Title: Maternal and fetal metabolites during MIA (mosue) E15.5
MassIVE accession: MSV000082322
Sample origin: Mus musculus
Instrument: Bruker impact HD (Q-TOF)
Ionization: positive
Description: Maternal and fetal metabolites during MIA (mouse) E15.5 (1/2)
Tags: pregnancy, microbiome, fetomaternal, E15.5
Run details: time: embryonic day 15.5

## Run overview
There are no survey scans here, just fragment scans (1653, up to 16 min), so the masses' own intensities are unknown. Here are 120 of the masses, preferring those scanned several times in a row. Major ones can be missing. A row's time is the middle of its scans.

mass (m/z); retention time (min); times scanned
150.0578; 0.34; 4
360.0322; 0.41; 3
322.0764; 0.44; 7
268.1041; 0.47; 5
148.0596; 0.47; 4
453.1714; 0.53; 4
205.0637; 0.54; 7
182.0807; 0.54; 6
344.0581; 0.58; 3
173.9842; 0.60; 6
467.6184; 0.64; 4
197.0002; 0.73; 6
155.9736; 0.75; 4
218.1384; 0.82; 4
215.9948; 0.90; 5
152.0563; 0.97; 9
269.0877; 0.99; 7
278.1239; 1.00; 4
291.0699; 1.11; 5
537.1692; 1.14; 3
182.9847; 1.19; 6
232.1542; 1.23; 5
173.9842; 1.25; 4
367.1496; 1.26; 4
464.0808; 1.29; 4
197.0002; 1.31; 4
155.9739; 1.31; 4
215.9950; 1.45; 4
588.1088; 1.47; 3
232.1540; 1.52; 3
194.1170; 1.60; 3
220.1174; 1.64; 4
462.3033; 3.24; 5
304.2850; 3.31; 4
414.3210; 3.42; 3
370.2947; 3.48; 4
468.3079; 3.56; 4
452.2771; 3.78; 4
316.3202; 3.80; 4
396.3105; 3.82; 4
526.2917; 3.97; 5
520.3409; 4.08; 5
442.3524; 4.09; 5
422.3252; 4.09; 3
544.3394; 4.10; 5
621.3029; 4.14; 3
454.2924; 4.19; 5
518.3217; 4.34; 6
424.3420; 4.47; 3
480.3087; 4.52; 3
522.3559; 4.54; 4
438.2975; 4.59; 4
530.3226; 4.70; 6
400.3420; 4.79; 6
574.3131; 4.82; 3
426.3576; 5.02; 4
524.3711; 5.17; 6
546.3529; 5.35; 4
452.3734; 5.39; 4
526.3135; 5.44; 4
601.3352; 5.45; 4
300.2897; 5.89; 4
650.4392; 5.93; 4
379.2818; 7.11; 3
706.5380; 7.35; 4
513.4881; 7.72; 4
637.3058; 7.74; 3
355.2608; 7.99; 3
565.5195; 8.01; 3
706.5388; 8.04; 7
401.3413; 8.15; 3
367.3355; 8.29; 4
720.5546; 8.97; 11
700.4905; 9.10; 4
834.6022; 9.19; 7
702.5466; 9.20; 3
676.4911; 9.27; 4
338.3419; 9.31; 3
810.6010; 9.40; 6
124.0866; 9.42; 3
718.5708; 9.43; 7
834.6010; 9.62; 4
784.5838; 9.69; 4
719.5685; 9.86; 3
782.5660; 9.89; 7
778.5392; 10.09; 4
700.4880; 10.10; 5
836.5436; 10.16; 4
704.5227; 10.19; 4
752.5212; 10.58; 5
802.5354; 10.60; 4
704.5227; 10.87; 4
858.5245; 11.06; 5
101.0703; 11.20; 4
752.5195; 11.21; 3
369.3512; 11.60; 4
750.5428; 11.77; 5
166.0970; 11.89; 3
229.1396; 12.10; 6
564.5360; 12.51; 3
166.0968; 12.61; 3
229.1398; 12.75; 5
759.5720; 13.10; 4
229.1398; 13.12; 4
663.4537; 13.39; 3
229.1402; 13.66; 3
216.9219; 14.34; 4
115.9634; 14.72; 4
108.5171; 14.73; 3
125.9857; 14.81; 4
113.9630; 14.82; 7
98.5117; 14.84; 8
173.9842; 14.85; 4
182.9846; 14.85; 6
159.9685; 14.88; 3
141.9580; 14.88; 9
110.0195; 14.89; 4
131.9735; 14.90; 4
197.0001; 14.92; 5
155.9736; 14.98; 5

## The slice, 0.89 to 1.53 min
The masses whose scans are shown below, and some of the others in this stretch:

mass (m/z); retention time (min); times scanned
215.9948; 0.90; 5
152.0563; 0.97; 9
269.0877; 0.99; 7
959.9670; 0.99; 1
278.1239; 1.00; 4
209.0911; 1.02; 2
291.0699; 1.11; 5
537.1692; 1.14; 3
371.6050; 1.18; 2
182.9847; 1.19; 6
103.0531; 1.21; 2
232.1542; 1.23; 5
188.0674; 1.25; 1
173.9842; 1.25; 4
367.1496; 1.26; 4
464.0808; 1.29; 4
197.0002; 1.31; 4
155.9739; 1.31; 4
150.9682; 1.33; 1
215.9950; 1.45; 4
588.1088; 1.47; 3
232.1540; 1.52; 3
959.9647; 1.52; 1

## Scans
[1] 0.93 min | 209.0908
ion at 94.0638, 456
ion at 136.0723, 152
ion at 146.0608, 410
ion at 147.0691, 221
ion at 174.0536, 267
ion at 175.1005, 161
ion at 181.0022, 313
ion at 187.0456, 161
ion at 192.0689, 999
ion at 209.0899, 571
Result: Ion formula probably C10H13N2O3+. A better scan would help confirm this. Some main peaks are unassigned, so the spectrum may be mixed.

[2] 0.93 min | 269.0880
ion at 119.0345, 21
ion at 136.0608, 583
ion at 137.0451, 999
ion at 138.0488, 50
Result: C10H12N4O5, seen as [M+H]+; assigned to Inosine, O=c1nc[nH]c2c1ncn2C1OC(CO)C(O)C1O. Estimated probability 0.91. Class: Purine nucleosides.
Annotated peaks:
  m/z 137.0451 C5H5N4O+ (piece *n1cnc2c(=O)nc[nH]c21)
  m/z 136.0608 C4H10NO4+
Chance of each structure for C10H12N4O5 [M+H]+:
  Inosine, O=c1nc[nH]c2c1ncn2C1OC(CO)C(O)C1O, p=91%
  other, p=9%

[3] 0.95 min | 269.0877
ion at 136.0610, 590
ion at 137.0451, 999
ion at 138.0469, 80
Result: C10H12N4O5, seen as [M+H]+; assigned to Inosine, O=c1nc[nH]c2c1ncn2C1OC(CO)C(O)C1O. Estimated probability 0.91. Class: Purine nucleosides.
Annotated peaks:
  m/z 137.0451 C5H5N4O+ (piece *n1cnc2c(=O)nc[nH]c21)
Chance of each structure for C10H12N4O5 [M+H]+:
  Inosine, O=c1nc[nH]c2c1ncn2C1OC(CO)C(O)C1O, p=91%
  other, p=9%

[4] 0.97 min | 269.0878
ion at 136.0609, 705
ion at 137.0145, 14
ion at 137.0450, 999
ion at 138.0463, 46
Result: C10H12N4O5, seen as [M+H]+; assigned to Inosine, O=c1nc[nH]c2c1ncn2C1OC(CO)C(O)C1O. Estimated probability 0.91. Class: Purine nucleosides.
Annotated peaks:
  m/z 137.0450 C5H5N4O+ (piece *n1cnc2c(=O)nc[nH]c21)
  m/z 136.0609 C4H10NO4+
Chance of each structure for C10H12N4O5 [M+H]+:
  Inosine, O=c1nc[nH]c2c1ncn2C1OC(CO)C(O)C1O, p=91%
  other, p=9%

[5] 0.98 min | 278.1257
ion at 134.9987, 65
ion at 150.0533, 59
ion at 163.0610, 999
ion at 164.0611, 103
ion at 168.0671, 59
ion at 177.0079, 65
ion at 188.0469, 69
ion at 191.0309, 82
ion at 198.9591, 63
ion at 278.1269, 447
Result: Tentatively Queuine, Nc1nc2[nH]cc(CNC3C=CC(O)C3O)c2c(=O)[nH]1 (C12H15N5O3, [M+H]+). A better scan would help confirm this. Estimated probability 0.51.
Annotated peaks:
  m/z 278.1269 precursor
  m/z 163.0610 C7H7N4O+
Chance of each structure for C12H15N5O3 [M+H]+:
  Queuine, Nc1nc2[nH]cc(CNC3C=CC(O)C3O)c2c(=O)[nH]1, p=51%
  other, p=49%

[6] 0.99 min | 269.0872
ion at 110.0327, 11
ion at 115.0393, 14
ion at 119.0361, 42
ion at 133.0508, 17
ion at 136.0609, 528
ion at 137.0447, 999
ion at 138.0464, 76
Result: C10H12N4O5, seen as [M+H]+; assigned to Inosine, O=c1nc[nH]c2c1ncn2C1OC(CO)C(O)C1O. Estimated probability 0.91. Class: Purine nucleosides.
Annotated peaks:
  m/z 137.0447 C5H5N4O+ (piece *n1cnc2c(=O)nc[nH]c21)
  m/z 136.0609 C4H10NO4+
Chance of each structure for C10H12N4O5 [M+H]+:
  Inosine, O=c1nc[nH]c2c1ncn2C1OC(CO)C(O)C1O, p=91%
  other, p=9%

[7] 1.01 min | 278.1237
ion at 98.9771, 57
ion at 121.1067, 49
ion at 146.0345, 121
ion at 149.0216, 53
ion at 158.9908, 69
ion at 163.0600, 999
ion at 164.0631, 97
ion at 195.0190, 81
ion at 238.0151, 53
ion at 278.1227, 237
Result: Tentatively Queuine, Nc1nc2[nH]cc(CNC3C=CC(O)C3O)c2c(=O)[nH]1 (C12H15N5O3, [M+H]+). A better scan would help confirm this. Estimated probability 0.52.
Annotated peaks:
  m/z 278.1227 precursor
  m/z 163.0600 C7H7N4O+
  m/z 146.0345 C7H4N3O+
Chance of each structure for C12H15N5O3 [M+H]+:
  Queuine, Nc1nc2[nH]cc(CNC3C=CC(O)C3O)c2c(=O)[nH]1, p=52%
  other, p=48%

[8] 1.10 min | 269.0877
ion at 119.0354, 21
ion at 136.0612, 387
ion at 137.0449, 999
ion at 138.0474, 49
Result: C10H12N4O5, seen as [M+H]+; assigned to Inosine, O=c1nc[nH]c2c1ncn2C1OC(CO)C(O)C1O. Estimated probability 0.91. Class: Purine nucleosides.
Annotated peaks:
  m/z 137.0449 C5H5N4O+ (piece *n1cnc2c(=O)nc[nH]c21)
Chance of each structure for C10H12N4O5 [M+H]+:
  Inosine, O=c1nc[nH]c2c1ncn2C1OC(CO)C(O)C1O, p=91%
  other, p=9%

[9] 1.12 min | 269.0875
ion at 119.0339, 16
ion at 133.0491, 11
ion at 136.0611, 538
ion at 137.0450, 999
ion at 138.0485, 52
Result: C10H12N4O5, seen as [M+H]+; assigned to Inosine, O=c1nc[nH]c2c1ncn2C1OC(CO)C(O)C1O. Estimated probability 0.91. Class: Purine nucleosides.
Annotated peaks:
  m/z 137.0450 C5H5N4O+ (piece *n1cnc2c(=O)nc[nH]c21)
Chance of each structure for C10H12N4O5 [M+H]+:
  Inosine, O=c1nc[nH]c2c1ncn2C1OC(CO)C(O)C1O, p=91%
  other, p=9%

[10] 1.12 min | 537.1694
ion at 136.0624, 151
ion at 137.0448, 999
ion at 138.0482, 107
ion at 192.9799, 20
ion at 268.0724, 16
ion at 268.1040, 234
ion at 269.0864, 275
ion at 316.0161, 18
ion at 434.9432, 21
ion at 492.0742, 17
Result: The ion is C20H25N8O10+. Estimated probability 0.91. Class: Purine nucleosides.
Annotated peaks:
  m/z 268.1040 C10H14N5O4+
  m/z 136.0624 C7H8N2O+•

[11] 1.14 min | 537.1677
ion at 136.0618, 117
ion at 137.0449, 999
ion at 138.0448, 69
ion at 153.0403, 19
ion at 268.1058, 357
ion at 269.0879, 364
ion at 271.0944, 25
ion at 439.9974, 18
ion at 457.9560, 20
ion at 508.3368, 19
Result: The ion is C20H25N8O10+. Estimated probability 0.91. Class: Purine nucleosides.
Annotated peaks:
  m/z 136.0618 C5H6N5+

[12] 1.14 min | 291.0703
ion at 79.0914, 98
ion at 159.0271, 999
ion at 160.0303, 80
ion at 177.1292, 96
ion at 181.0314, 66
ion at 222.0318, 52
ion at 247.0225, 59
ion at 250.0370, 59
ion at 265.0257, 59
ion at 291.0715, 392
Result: [M+Na]+ of C10H12N4O5, probably Inosine, O=c1nc[nH]c2c1ncn2C1OC(CO)C(O)C1O. Estimated probability 0.85. Class: Purine nucleosides. This ion alone may not settle the call.
Annotated peaks:
  m/z 291.0715 precursor
  m/z 159.0271 C5H4N4NaO+

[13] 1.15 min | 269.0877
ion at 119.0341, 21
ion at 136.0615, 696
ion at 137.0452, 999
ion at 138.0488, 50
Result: C10H12N4O5, seen as [M+H]+; assigned to Inosine, O=c1nc[nH]c2c1ncn2C1OC(CO)C(O)C1O. Estimated probability 0.91. Class: Purine nucleosides.
Annotated peaks:
  m/z 137.0452 C5H5N4O+ (piece *n1cnc2c(=O)nc[nH]c21)
Chance of each structure for C10H12N4O5 [M+H]+:
  Inosine, O=c1nc[nH]c2c1ncn2C1OC(CO)C(O)C1O, p=91%
  other, p=9%

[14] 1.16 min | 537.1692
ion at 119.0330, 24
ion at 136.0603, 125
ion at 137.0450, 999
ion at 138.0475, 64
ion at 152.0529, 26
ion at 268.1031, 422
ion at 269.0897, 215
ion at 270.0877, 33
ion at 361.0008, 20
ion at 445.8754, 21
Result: Appears at about the same time as scan 12, and together they fit one molecule, C10H12N4O5, as [M+Na]+ there and [2M+H]+ here. The ion is then C20H25N8O10+.
Annotated peaks:
  m/z 137.0450 C5H5N4O+

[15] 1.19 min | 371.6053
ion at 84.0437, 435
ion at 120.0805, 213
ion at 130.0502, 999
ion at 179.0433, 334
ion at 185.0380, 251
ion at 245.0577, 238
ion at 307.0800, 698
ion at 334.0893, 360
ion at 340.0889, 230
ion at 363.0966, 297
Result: Small ions: 130.0502 C5H8NO3+, 120.0805 C8H10N+, 84.0437 C4H6NO+. Often a marker: 120.0805 (phenylalanine immonium), 84.0437 (glutamate or glutamine fragment); isomers are possible. No confident formula. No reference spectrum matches.

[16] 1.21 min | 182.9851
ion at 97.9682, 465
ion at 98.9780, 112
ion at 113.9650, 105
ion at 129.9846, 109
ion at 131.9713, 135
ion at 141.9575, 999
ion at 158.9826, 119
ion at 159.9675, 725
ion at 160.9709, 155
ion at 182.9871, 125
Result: Reads as inorganic or metal-containing ion. Estimated probability 0.80.

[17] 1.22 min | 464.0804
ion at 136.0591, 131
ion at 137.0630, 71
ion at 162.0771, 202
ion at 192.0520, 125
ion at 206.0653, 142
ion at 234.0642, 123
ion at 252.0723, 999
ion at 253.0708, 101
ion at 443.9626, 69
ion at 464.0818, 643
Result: Level 3: C14H18N5O11P | [M+H]+ | 2-[[9-[(2S,3S,4R,5R)-3,4-dihydroxy-5-(phosphonooxymethyl)oxolan-2-yl]purin-6-yl]amino]butanedioic acid or isomer | c1nc2c(NC(CC(=O)O)C(=O)O)ncnc2n1C1OC(COP(=O)(O)O)C(O)C1O. Compound class: Nucleosides, nucleotides, and analogues / Purine nucleotides.
Annotated peaks:
  m/z 464.0818 precursor
  m/z 192.0520 C5H11N3O3P+
  m/z 162.0771 C7H8N5+
  m/z 136.0591 C4H10NO4+

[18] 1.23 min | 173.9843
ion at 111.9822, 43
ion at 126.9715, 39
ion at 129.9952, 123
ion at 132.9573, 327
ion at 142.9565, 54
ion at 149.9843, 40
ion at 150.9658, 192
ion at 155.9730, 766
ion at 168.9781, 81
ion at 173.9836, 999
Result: Reads as inorganic or metal-containing ion. Estimated probability 0.80.

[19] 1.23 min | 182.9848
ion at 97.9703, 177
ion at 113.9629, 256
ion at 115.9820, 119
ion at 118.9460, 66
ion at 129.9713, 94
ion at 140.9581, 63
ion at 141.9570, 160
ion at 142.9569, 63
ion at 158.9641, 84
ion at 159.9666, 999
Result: Reads as inorganic or metal-containing ion. Estimated probability 0.80.

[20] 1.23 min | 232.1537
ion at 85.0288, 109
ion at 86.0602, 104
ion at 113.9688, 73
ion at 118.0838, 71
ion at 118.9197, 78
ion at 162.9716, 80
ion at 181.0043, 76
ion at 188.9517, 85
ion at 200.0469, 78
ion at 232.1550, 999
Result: Ion formula probably C11H22NO4+.

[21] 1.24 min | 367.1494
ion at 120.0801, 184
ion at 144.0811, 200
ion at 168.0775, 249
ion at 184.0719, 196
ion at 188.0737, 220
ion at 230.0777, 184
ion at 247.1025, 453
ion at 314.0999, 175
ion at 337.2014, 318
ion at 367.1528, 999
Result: Small ions: 144.0811 C10H10N+, 120.0801 C8H10N+. Often a marker: 120.0801 (phenylalanine immonium); isomers are possible. No confident formula. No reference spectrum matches.

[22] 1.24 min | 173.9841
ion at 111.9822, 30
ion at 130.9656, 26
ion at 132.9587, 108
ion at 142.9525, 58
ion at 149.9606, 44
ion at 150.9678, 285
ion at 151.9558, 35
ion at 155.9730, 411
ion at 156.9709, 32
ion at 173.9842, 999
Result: Reads as inorganic or metal-containing ion. Estimated probability 0.80.

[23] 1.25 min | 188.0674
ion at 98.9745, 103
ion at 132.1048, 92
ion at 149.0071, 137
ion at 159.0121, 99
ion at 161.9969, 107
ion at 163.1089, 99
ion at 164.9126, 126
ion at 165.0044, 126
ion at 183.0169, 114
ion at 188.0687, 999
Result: Ion formula probably C9H11NNaO2+. This ion alone may not settle the call.

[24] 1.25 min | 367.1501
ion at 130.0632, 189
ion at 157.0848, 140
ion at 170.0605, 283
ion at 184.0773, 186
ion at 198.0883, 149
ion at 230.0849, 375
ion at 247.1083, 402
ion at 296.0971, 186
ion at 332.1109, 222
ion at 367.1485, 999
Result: The ion is C17H23N2O7+. A better scan would help confirm this.

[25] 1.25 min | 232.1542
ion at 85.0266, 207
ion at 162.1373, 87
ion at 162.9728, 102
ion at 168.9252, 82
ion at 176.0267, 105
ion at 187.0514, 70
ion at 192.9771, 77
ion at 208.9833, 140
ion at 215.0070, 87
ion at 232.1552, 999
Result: acylcarnitine; CAR 4:0; C11H21NO4; [M+H]+.

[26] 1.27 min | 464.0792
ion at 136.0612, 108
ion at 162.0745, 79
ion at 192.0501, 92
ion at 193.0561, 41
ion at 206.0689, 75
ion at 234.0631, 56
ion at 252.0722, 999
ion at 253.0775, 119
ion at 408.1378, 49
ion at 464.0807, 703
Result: Formula C14H18N5O11P, ion [M+H]+. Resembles 2-[[9-[(2S,3S,4R,5R)-3,4-dihydroxy-5-(phosphonooxymethyl)oxolan-2-yl]purin-6-yl]amino]butanedioic acid (OC1C(O)C(COP(=O)(O)O)OC1n1cnc2c(NC(CC(=O)O)C(=O)O)ncnc21) but not peak for peak; possibly an isomer. (Nucleosides, nucleotides, and analogues / Purine nucleotides).
Annotated peaks:
  m/z 464.0807 precursor
  m/z 234.0631 C7H13N3O4P+
  m/z 206.0689 C6H13N3O3P+
  m/z 136.0612 C5H6N5+

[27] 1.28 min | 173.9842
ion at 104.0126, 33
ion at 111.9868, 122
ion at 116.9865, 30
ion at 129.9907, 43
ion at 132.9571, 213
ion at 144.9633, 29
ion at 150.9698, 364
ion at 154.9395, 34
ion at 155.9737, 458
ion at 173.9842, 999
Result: Reads as inorganic or metal-containing ion. Estimated probability 0.80.

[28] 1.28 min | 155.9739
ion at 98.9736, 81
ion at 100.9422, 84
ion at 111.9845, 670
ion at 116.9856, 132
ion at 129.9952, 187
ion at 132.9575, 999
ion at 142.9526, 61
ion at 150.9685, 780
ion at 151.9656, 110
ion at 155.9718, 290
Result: Reads as inorganic or metal-containing ion. Estimated probability 0.80.

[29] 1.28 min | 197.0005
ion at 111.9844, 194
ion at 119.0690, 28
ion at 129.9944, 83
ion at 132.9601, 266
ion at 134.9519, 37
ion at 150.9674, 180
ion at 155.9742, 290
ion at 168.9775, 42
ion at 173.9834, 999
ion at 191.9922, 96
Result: Reads as inorganic or metal-containing ion. Estimated probability 0.80.

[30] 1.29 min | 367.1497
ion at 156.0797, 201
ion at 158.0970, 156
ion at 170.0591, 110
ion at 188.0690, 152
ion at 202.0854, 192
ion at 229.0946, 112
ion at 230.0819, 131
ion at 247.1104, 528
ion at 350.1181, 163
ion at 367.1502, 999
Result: Ion formula probably C17H23N2O7+. A better scan would help confirm this.

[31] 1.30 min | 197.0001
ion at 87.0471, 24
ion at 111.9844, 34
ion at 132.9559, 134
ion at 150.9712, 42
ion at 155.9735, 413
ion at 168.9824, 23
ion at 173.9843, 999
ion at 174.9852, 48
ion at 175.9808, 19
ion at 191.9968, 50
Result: Reads as inorganic or metal-containing ion. Estimated probability 0.80.

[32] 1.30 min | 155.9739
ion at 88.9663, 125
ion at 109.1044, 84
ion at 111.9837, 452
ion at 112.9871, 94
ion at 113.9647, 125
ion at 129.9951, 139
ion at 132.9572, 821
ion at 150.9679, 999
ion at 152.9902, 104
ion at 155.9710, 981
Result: Reads as inorganic or metal-containing ion. Estimated probability 0.80.

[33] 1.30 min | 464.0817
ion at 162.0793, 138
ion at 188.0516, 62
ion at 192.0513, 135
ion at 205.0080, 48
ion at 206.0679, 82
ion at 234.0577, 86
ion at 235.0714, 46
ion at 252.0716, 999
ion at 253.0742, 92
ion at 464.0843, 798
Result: C14H18N5O11P, [M+H]+: 2-[[9-[(2S,3S,4R,5R)-3,4-dihydroxy-5-(phosphonooxymethyl)oxolan-2-yl]purin-6-yl]amino]butanedioic acid or an isomer (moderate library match). C1(COP(=O)(O)O)OC(n2cnc3c(NC(CC(=O)O)C(=O)O)ncnc32)C(O)C1O. Class: Nucleosides, nucleotides, and analogues > Purine nucleotides.
Annotated peaks:
  m/z 464.0843 precursor
  m/z 206.0679 C6H13N3O3P+
  m/z 192.0513 C7H6N5O2+

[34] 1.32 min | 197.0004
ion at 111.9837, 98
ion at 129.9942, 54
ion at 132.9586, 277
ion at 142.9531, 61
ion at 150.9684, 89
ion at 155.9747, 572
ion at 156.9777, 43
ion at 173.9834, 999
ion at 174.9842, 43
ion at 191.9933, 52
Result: Reads as inorganic or metal-containing ion. Estimated probability 0.80.

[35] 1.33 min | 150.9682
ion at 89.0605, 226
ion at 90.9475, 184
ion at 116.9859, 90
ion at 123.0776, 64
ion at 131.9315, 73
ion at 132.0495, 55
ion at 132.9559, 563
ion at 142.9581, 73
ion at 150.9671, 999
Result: Reads as inorganic or metal-containing ion. Estimated probability 0.65.

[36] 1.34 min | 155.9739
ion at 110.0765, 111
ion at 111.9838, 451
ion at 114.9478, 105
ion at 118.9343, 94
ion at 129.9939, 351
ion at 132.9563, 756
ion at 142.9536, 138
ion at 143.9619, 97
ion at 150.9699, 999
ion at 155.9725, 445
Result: Reads as inorganic or metal-containing ion. Estimated probability 0.80.

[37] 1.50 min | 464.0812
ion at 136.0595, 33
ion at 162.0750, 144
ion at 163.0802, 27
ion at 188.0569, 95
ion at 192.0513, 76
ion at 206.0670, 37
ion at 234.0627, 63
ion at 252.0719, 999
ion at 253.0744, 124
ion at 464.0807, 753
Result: Putatively 2-[[9-[(2S,3S,4R,5R)-3,4-dihydroxy-5-(phosphonooxymethyl)oxolan-2-yl]purin-6-yl]amino]butanedioic acid (C14H18N5O11P, [M+H]+): O=C(O)CC(Nc1ncnc2c1ncn2C1OC(COP(=O)(O)O)C(O)C1O)C(=O)O. (Nucleosides, nucleotides, and analogues / Purine nucleotides).
Annotated peaks:
  m/z 464.0807 precursor
  m/z 234.0627 C7H13N3O4P+
  m/z 206.0670 C8H8N5O2+
  m/z 192.0513 C7H6N5O2+
  m/z 162.0750 C6H12NO4+
  m/z 136.0595 C4H10NO4+

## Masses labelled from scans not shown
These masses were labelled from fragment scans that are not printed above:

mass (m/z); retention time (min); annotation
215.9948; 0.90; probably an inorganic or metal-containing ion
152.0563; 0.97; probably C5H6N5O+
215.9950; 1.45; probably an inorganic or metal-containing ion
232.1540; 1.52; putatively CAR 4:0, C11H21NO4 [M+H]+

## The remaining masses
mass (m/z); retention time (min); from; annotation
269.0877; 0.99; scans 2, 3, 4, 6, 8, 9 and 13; Inosine, C10H12N4O5 [M+H]+
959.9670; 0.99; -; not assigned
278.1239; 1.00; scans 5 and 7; tentatively Queuine, C12H15N5O3 [M+H]+
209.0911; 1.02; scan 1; tentatively C10H13N2O3+ (the spectrum may be mixed)
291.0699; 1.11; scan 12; likely Inosine, C10H12N4O5 [M+Na]+
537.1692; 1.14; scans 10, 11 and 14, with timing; probably [2M+H]+ of the molecule that gives 291.0699 (likely Inosine)
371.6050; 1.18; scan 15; not assigned
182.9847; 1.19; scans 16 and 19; probably an inorganic or metal-containing ion
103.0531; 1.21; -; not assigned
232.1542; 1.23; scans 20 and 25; CAR 4:0, C11H21NO4 [M+H]+
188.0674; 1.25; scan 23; tentatively C9H11NNaO2+
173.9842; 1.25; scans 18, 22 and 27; probably an inorganic or metal-containing ion
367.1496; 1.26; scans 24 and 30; probably C17H23N2O7+
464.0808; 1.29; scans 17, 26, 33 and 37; putatively 2-[[9-[(2S,3S,4R,5R)-3,4-dihydroxy-5-(phosphonooxymethyl)oxolan-2-yl]purin-6-yl]amino]butanedioic acid, C14H18N5O11P [M+H]+
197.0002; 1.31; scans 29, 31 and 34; probably an inorganic or metal-containing ion
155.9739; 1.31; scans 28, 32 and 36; probably an inorganic or metal-containing ion
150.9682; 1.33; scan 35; probably an inorganic or metal-containing ion
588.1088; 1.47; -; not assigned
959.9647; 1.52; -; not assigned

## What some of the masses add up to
- At 1.11 min, 2 masses probably come from one molecule, likely Inosine (C10H12N4O5): 291.0699 [M+Na]+ and 537.1692 [2M+H]+.